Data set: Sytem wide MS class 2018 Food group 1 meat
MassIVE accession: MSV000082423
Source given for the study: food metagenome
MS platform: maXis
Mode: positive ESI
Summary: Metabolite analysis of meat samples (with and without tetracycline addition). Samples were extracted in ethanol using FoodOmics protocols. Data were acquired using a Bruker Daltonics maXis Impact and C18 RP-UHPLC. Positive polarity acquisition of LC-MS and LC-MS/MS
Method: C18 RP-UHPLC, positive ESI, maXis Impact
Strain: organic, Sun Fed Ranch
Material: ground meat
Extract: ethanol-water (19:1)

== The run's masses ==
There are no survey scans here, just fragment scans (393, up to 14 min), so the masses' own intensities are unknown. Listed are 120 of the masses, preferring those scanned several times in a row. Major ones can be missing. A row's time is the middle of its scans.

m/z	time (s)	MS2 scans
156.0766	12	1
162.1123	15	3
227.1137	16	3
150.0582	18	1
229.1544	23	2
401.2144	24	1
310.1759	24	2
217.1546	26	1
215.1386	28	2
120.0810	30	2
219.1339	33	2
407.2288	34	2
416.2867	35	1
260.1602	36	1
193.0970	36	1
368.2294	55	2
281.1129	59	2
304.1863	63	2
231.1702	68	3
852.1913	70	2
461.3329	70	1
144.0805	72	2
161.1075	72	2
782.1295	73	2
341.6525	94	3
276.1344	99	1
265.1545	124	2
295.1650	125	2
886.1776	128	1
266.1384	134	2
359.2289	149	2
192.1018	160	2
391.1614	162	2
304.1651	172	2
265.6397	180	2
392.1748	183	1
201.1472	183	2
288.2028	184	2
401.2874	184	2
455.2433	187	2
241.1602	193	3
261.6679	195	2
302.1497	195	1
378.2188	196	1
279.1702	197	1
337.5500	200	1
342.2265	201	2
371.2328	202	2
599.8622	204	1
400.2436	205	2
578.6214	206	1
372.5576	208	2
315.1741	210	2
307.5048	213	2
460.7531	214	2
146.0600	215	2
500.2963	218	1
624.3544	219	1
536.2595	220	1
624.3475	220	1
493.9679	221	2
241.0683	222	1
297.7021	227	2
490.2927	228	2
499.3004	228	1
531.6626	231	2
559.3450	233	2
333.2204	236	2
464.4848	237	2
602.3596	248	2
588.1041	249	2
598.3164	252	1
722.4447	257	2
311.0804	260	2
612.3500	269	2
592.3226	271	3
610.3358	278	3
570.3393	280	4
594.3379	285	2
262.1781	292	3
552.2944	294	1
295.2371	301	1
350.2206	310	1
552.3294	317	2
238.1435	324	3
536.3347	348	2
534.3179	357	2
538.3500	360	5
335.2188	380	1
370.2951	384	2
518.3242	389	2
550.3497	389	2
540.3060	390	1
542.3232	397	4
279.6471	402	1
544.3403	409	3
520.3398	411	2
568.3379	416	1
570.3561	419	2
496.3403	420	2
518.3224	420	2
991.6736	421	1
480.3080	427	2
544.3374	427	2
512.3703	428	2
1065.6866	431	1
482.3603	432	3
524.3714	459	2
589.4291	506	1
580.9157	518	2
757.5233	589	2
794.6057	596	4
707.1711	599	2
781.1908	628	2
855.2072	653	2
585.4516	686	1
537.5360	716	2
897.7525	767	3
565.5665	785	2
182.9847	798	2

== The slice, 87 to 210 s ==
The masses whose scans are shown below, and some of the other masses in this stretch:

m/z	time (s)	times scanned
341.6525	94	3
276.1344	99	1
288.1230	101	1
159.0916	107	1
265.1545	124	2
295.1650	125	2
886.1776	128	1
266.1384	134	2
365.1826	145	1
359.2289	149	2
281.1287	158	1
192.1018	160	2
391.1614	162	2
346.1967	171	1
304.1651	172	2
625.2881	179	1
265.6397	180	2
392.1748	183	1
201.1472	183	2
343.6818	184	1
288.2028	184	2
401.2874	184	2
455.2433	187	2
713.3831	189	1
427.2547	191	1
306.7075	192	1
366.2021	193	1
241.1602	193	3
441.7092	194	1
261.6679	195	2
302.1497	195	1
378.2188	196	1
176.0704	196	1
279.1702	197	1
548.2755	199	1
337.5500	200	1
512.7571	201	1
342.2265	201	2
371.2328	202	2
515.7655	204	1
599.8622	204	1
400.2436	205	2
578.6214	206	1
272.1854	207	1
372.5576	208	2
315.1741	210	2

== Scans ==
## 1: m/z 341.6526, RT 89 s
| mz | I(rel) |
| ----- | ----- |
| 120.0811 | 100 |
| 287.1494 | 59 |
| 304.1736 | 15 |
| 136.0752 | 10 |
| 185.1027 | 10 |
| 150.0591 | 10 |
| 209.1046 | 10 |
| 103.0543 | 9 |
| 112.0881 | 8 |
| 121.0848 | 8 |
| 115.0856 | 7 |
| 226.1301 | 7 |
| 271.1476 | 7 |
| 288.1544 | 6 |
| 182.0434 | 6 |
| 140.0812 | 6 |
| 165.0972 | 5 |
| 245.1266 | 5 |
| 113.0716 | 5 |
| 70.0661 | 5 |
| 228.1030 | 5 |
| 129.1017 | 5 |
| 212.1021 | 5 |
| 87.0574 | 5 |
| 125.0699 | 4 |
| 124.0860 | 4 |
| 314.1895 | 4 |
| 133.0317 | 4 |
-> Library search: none. No confident formula. Low-mass fragments fit 120.0811 C8H10N+, 103.0543 C8H7+. Often a marker: 120.0811 (phenylalanine immonium); isomers are possible.

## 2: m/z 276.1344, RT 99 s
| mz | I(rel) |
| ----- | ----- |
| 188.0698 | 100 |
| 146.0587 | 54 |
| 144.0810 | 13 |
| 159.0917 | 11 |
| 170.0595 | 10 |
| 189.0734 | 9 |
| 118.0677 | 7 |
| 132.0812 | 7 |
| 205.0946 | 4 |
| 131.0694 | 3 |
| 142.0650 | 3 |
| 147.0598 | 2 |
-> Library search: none. No confident formula. Low-mass fragments fit 159.0917 C10H11N2+, 144.0810 C10H10N+, 132.0812 C9H10N+.

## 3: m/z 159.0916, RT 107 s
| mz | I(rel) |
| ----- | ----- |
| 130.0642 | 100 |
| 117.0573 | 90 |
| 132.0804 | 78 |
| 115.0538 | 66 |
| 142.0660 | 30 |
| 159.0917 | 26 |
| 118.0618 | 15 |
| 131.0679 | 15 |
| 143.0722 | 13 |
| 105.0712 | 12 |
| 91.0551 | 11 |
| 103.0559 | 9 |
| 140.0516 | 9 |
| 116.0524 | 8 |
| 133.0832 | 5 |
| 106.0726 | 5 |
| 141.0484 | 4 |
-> C10H11N2+; most likely C10H10N2 as [M+H]+. No structure assigned.
Peak formulas, by exact mass: 159.0917 C10H11N2+ precursor; 142.0660 C10H8N+ (NH3 lost); 132.0804 C9H10N+ (HCN lost); 117.0573 C8H7N+•; 115.0538 C9H7+ (CH4N2 lost); 91.0551 C7H7+ (C3H4N2 lost)
Possible structures for C10H10N2 [M+H]+ (probability): 1,2,3,4-tetrahydropyrrolo[2,3-b]indole, c1ccc2c3c([nH]c2c1)NCC3, p=0.39; 3-(aziridin-2-yl)-1H-indole, c1ccc2c(C3CN3)c[nH]c2c1, p=0.10; 2-(1H-indol-3-yl)ethanimine, N=CCc1c[nH]c2ccccc12, p=0.06; not listed, p=0.45

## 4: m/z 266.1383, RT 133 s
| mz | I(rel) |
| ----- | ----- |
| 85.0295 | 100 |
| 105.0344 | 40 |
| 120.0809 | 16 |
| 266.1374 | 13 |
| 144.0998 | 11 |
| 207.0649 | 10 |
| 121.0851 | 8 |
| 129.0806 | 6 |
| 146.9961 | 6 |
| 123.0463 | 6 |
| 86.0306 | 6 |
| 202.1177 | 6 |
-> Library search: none. No confident formula. Precursor loses C6H10O4 to 120.0809. Low-mass fragments fit 120.0809 C8H10N+. Often a marker: 120.0809 (phenylalanine immonium); isomers are possible.

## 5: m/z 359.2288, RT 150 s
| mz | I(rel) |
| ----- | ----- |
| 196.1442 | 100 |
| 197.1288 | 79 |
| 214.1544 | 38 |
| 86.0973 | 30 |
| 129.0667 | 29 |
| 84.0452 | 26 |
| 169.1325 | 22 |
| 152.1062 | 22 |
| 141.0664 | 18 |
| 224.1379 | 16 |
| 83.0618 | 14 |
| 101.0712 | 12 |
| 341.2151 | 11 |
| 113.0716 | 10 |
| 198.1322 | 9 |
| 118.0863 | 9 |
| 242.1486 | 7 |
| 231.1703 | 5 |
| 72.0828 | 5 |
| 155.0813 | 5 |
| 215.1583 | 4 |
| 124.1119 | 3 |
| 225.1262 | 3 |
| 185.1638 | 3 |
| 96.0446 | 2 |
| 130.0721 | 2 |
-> [M+H]+ of C16H30N4O5; a weak lead is Gln-Leu-Val, CC(C)CC(NC(=O)C(N)CCC(N)=O)C(=O)NC(C(=O)O)C(C)C or something close to it.
Peak formulas, by exact mass: 231.1703 C11H23N2O3+; 214.1544 C10H20N3O2+; 197.1288 C10H17N2O2+; 196.1442 C10H18N3O+; 155.0813 C7H11N2O2+; 152.1062 C7H12N4+•; 141.0664 C6H9N2O2+; 129.0667 C5H9N2O2+; 118.0863 C5H12NO2+; 113.0716 C5H9N2O+; 101.0712 C4H9N2O+; 86.0973 C5H12N+; 84.0452 C4H6NO+
Possible structures for C16H30N4O5 [M+H]+ (probability): Gln-Leu-Val, CC(C)CC(NC(=O)C(N)CCC(N)=O)C(=O)NC(C(=O)O)C(C)C, p=0.15; Gln-Ile-Val, CCC(C)C(NC(=O)C(N)CCC(N)=O)C(=O)NC(C(=O)O)C(C)C, p=0.04; not listed, p=0.81

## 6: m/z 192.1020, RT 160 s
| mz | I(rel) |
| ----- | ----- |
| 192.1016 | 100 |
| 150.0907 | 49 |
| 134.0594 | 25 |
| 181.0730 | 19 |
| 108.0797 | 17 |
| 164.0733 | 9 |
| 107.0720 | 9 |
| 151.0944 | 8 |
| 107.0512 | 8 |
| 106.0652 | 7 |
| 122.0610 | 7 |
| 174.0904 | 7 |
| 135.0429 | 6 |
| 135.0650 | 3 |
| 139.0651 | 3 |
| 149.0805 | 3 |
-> Ion formula C11H14NO2+; adduct and structure open. This scan alone may not settle the call.

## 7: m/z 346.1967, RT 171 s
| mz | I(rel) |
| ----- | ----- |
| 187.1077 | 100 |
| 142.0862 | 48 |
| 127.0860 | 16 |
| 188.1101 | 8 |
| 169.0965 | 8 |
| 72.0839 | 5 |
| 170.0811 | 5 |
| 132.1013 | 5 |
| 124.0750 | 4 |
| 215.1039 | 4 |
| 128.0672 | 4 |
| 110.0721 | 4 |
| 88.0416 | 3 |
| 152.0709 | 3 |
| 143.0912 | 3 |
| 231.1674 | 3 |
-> [M+H]+ of C15H27N3O6; a weak lead is Asp-Val-Leu, CC(C)CC(NC(=O)C(NC(=O)C(N)CC(=O)O)C(C)C)C(=O)O or something close to it. Class: Polypeptides.
Peak formulas, by exact mass: 187.1077 C8H15N2O3+; 170.0811 C8H12NO3+; 142.0862 C7H12NO2+; 132.1013 C6H14NO2+; 127.0860 C6H11N2O+; 124.0750 C7H10NO+
Possible structures for C15H27N3O6 [M+H]+ (probability): Asp-Val-Leu, CC(C)CC(NC(=O)C(NC(=O)C(N)CC(=O)O)C(C)C)C(=O)O, p=0.18; Asp-Val-Ile, CCC(C)C(NC(=O)C(NC(=O)C(N)CC(=O)O)C(C)C)C(=O)O, p=0.08; not listed, p=0.74

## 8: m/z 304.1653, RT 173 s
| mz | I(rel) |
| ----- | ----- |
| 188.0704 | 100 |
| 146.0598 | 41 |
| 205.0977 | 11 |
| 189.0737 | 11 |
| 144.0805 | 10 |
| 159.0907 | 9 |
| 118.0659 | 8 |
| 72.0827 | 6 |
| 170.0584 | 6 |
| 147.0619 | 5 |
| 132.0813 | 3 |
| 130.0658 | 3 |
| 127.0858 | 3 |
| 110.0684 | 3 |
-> [M+H]+ of C16H21N3O3; a weak lead is Val-trp, CC(C)C(N)C(=O)NC(Cc1c[nH]c2ccccc12)C(=O)O or something close to it. Class: Carboxylic acids and derivatives.
Peak formulas, by exact mass: 205.0977 C11H13N2O2+ (C5H9NO lost); 188.0704 C11H10NO2+; 146.0598 C9H8NO+; 144.0805 C10H10N+; 118.0659 C8H8N+

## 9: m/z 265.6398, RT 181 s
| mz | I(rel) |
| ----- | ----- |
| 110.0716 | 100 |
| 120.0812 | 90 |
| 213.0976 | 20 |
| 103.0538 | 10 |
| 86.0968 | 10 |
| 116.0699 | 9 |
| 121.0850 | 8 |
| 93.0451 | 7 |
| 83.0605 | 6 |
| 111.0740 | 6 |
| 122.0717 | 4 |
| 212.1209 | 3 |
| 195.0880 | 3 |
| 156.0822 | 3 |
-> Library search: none. No confident formula.

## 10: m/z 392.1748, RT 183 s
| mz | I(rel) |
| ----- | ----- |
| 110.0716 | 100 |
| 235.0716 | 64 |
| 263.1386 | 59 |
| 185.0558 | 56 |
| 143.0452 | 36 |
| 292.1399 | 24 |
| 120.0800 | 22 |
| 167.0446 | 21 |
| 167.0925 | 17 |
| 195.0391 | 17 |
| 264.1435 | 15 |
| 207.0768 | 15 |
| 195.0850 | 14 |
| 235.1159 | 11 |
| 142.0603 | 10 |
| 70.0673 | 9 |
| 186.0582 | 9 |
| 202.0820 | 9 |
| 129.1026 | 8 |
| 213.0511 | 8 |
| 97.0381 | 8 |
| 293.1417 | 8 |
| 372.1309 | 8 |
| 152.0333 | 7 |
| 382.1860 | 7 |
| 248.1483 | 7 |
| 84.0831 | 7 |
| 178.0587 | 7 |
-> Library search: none. Ranked ion formulas (unconfirmed): C18H26N5O3S+, score 0.10. Low-mass fragments fit 143.0452 C5H7N2O3+, 129.1026 C6H13N2O+, 110.0716 C5H8N3+. Often a marker: 110.0716 (histidine immonium); isomers are possible.

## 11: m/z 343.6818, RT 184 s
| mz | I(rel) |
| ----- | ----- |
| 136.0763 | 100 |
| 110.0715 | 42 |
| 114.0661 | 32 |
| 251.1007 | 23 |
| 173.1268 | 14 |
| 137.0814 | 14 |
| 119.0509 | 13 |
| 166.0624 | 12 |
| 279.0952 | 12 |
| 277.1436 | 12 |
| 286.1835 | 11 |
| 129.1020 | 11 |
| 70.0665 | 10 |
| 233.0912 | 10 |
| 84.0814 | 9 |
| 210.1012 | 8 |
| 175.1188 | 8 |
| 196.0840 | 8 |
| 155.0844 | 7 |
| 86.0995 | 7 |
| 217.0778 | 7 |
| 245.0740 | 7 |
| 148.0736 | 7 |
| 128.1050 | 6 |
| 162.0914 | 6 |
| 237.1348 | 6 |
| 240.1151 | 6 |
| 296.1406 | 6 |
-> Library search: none. No confident formula. Low-mass fragments fit 136.0763 C8H10NO+, 114.0661 C4H8N3O+, 110.0715 C5H8N3+, 84.0814 C5H10N+. Often a marker: 136.0763 (tyrosine immonium), 110.0715 (histidine immonium); isomers are possible.

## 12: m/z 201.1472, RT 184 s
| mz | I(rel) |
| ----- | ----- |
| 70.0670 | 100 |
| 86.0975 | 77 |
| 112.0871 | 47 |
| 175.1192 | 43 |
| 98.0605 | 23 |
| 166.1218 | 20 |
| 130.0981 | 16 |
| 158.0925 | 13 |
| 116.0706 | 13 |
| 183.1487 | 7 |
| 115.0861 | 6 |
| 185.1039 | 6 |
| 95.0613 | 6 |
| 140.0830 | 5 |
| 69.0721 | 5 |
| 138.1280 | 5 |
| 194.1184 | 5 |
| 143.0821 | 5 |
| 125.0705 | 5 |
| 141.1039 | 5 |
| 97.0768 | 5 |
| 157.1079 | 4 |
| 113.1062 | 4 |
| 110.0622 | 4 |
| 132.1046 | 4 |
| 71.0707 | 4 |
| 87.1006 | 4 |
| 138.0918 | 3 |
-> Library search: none. No confident formula. Low-mass fragments fit 158.0925 C6H12N3O2+, 112.0871 C5H10N3+.

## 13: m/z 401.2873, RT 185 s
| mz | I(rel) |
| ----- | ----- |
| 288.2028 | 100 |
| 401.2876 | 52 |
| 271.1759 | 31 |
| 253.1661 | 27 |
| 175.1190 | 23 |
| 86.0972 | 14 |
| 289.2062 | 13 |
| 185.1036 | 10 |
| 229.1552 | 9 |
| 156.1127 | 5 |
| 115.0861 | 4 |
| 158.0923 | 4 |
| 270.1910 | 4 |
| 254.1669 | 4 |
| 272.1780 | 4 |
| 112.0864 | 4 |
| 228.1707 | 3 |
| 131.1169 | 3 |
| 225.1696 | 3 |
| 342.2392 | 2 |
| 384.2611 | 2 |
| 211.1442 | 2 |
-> Likely leucylisoleucylarginine, CCC(C)C(NC(=O)C(N)CC(C)C)C(=O)NC(CCCN=C(N)N)C(=O)O or a close isomer (C18H36N6O4, [M+H]+).
Peak formulas, by exact mass: 401.2876 C18H37N6O4+ precursor; 288.2028 C12H26N5O3+; 271.1759 C12H23N4O3+; 253.1661 C12H21N4O2+; 229.1552 C11H21N2O3+; 185.1036 C7H13N4O2+; 175.1190 C6H15N4O2+; 158.0923 C6H12N3O2+; 156.1127 C7H14N3O+; 115.0861 C5H11N2O+; 86.0972 C5H12N+

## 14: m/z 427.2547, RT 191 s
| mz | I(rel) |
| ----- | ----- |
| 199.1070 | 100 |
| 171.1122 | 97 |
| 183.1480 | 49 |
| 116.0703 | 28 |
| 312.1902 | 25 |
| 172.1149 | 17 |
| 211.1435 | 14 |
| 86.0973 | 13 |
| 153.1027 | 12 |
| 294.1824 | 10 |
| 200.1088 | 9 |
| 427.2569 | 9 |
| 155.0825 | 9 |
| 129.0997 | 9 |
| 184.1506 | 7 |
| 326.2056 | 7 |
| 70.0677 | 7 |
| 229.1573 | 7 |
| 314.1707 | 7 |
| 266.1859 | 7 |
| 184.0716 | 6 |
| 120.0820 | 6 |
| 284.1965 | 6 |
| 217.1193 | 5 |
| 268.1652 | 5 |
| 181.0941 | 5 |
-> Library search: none. No confident formula. Low-mass fragments fit 153.1027 C8H13N2O+, 116.0703 C5H10NO2+, 86.0973 C5H12N+.

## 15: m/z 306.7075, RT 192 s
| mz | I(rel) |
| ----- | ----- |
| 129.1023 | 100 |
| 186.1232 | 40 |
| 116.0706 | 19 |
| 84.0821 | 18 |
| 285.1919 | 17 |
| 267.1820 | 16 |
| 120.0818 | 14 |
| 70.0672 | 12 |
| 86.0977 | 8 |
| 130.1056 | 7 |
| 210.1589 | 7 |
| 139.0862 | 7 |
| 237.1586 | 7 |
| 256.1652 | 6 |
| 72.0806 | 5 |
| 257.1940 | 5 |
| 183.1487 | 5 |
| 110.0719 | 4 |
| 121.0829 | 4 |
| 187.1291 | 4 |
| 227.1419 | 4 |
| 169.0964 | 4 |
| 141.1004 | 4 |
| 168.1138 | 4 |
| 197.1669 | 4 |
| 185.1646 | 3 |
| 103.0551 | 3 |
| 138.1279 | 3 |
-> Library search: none. No confident formula. Low-mass fragments fit 72.0806 C4H10N+.

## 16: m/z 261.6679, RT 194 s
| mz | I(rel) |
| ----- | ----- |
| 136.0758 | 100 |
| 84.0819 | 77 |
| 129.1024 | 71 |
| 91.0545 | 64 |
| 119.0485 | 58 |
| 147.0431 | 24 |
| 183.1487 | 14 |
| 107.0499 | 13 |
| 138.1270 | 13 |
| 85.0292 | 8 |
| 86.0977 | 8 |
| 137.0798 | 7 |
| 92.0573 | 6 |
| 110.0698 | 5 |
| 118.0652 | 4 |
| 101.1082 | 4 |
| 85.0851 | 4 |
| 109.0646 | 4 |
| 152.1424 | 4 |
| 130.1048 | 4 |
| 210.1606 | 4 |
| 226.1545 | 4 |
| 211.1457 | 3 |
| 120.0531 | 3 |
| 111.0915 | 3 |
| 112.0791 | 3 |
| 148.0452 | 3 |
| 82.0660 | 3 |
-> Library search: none. No confident formula.

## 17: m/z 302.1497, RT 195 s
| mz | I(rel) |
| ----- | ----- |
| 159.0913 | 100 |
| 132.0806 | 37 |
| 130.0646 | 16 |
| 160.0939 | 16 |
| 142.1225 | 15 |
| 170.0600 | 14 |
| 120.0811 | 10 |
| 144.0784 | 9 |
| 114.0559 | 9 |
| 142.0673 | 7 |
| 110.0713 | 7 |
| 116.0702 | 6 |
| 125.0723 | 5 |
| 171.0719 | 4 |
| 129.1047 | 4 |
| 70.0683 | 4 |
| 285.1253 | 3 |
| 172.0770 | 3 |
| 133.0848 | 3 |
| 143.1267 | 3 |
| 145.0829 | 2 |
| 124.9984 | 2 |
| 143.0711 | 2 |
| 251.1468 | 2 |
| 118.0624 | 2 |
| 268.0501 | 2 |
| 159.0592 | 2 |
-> Likely trp-pro, NC(Cc1c[nH]c2ccccc12)C(=O)N1CCCC1C(=O)O or a close isomer (C16H19N3O3, [M+H]+). Class: Carboxylic acids and derivatives.
Peak formulas, by exact mass: 170.0600 C11H8NO+; 159.0913 C10H11N2+; 142.1225 C8H16NO+; 132.0806 C9H10N+; 130.0646 C9H8N+; 120.0811 C8H10N+; 116.0702 C5H10NO2+; 114.0559 C5H8NO2+; 110.0713 C5H8N3+

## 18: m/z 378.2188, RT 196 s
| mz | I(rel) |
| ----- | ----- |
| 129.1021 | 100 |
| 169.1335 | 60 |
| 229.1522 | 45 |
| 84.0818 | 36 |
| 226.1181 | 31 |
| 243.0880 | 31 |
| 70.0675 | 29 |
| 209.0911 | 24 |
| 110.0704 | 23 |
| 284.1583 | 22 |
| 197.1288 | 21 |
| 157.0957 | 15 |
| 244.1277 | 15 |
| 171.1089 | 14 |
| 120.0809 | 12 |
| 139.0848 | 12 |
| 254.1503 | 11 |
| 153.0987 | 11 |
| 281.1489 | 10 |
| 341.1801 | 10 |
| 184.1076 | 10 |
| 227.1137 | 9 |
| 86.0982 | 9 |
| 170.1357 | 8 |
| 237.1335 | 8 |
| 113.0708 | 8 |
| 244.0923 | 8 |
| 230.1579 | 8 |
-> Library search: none. No confident formula. Low-mass fragments fit 120.0809 C8H10N+, 113.0708 C5H9N2O+, 84.0818 C5H10N+. Often a marker: 84.0818 (lysine or pipecolate immonium); isomers are possible.

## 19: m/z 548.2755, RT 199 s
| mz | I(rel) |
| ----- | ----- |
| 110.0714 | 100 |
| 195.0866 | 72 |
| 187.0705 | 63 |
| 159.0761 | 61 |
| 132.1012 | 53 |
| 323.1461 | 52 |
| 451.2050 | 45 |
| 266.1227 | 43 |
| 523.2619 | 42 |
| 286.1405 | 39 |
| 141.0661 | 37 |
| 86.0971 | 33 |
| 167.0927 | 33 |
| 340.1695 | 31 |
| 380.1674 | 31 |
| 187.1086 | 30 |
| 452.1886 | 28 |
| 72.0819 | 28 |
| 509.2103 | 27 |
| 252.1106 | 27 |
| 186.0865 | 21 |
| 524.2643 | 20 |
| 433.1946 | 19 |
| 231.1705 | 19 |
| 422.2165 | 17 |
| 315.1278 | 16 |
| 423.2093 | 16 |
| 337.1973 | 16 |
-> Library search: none. No confident formula. Low-mass fragments fit 159.0761 C6H11N2O3+, 141.0661 C6H9N2O2+, 110.0714 C5H8N3+, 86.0971 C5H12N+. Often a marker: 110.0714 (histidine immonium), 86.0971 (leucine or isoleucine immonium); isomers are possible.

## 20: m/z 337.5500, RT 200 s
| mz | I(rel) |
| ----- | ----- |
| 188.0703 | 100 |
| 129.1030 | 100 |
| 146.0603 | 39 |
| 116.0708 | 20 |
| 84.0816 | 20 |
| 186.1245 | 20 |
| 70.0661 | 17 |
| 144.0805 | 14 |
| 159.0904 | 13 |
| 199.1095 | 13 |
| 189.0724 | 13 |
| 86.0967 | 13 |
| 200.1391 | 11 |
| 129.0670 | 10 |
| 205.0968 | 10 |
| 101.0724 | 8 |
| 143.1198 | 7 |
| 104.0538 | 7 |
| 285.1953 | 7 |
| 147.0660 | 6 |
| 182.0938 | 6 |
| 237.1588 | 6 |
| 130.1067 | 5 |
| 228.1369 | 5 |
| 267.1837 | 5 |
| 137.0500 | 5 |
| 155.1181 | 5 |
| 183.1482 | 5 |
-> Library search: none. No confident formula. Low-mass fragments fit 129.1030 C6H13N2O+, 116.0708 C5H10NO2+, 86.0967 C5H12N+, 84.0816 C5H10N+, 70.0661 C4H8N+. Often a marker: 84.0816 (lysine or pipecolate immonium), 70.0661 (proline immonium); isomers are possible.

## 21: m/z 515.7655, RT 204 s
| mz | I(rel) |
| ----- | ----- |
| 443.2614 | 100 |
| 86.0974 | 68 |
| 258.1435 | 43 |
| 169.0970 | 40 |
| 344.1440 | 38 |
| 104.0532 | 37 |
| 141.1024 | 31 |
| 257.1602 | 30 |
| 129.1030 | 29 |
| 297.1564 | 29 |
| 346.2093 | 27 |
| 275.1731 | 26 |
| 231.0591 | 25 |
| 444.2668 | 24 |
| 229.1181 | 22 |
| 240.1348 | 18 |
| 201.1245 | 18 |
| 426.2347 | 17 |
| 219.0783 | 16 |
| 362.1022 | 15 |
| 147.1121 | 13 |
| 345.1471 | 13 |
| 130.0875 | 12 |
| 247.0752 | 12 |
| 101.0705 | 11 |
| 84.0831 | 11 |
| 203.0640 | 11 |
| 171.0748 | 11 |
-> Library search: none. No confident formula. Low-mass fragments fit 129.1030 C6H13N2O+, 101.0705 C4H9N2O+, 86.0974 C5H12N+. Often a marker: 86.0974 (leucine or isoleucine immonium); isomers are possible.

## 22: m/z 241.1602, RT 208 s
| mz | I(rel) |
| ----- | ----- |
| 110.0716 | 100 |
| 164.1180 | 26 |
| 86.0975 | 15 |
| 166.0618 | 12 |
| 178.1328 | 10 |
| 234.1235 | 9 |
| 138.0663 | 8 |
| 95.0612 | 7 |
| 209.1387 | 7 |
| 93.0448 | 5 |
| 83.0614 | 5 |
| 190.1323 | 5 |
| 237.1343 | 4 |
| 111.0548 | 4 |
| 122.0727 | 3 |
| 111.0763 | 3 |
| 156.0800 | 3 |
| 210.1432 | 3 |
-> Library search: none. No confident formula.

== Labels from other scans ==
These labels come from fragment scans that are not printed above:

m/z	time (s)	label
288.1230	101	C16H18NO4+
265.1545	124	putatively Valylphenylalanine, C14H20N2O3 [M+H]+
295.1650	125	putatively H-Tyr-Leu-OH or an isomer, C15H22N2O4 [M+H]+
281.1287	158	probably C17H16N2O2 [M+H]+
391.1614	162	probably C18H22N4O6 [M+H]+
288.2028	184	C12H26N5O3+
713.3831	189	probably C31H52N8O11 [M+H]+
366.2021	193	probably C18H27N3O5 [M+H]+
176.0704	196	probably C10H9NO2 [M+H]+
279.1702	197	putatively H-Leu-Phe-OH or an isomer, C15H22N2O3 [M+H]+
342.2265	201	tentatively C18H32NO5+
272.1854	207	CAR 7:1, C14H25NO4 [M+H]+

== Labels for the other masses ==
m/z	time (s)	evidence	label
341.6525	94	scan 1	unknown
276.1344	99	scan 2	unknown
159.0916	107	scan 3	probably C10H10N2 [M+H]+
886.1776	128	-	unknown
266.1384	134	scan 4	unknown
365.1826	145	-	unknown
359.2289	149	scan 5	tentatively Gln-Leu-Val or an isomer, C16H30N4O5 [M+H]+
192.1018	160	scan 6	probably C11H14NO2+
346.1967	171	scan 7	tentatively Asp-Val-Leu or an isomer, C15H27N3O6 [M+H]+
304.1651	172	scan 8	tentatively Val-trp or an isomer, C16H21N3O3 [M+H]+
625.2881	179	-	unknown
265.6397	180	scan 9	unknown
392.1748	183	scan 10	unknown
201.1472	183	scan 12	unknown
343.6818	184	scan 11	unknown
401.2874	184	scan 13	likely leucylisoleucylarginine or an isomer, C18H36N6O4 [M+H]+
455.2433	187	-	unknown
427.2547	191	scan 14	unknown
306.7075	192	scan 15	unknown
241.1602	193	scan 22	unknown
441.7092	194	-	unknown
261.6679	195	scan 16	unknown
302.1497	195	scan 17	likely trp-pro or an isomer, C16H19N3O3 [M+H]+
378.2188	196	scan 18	unknown
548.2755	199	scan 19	unknown
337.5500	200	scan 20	unknown
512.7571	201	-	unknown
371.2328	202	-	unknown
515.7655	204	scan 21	unknown
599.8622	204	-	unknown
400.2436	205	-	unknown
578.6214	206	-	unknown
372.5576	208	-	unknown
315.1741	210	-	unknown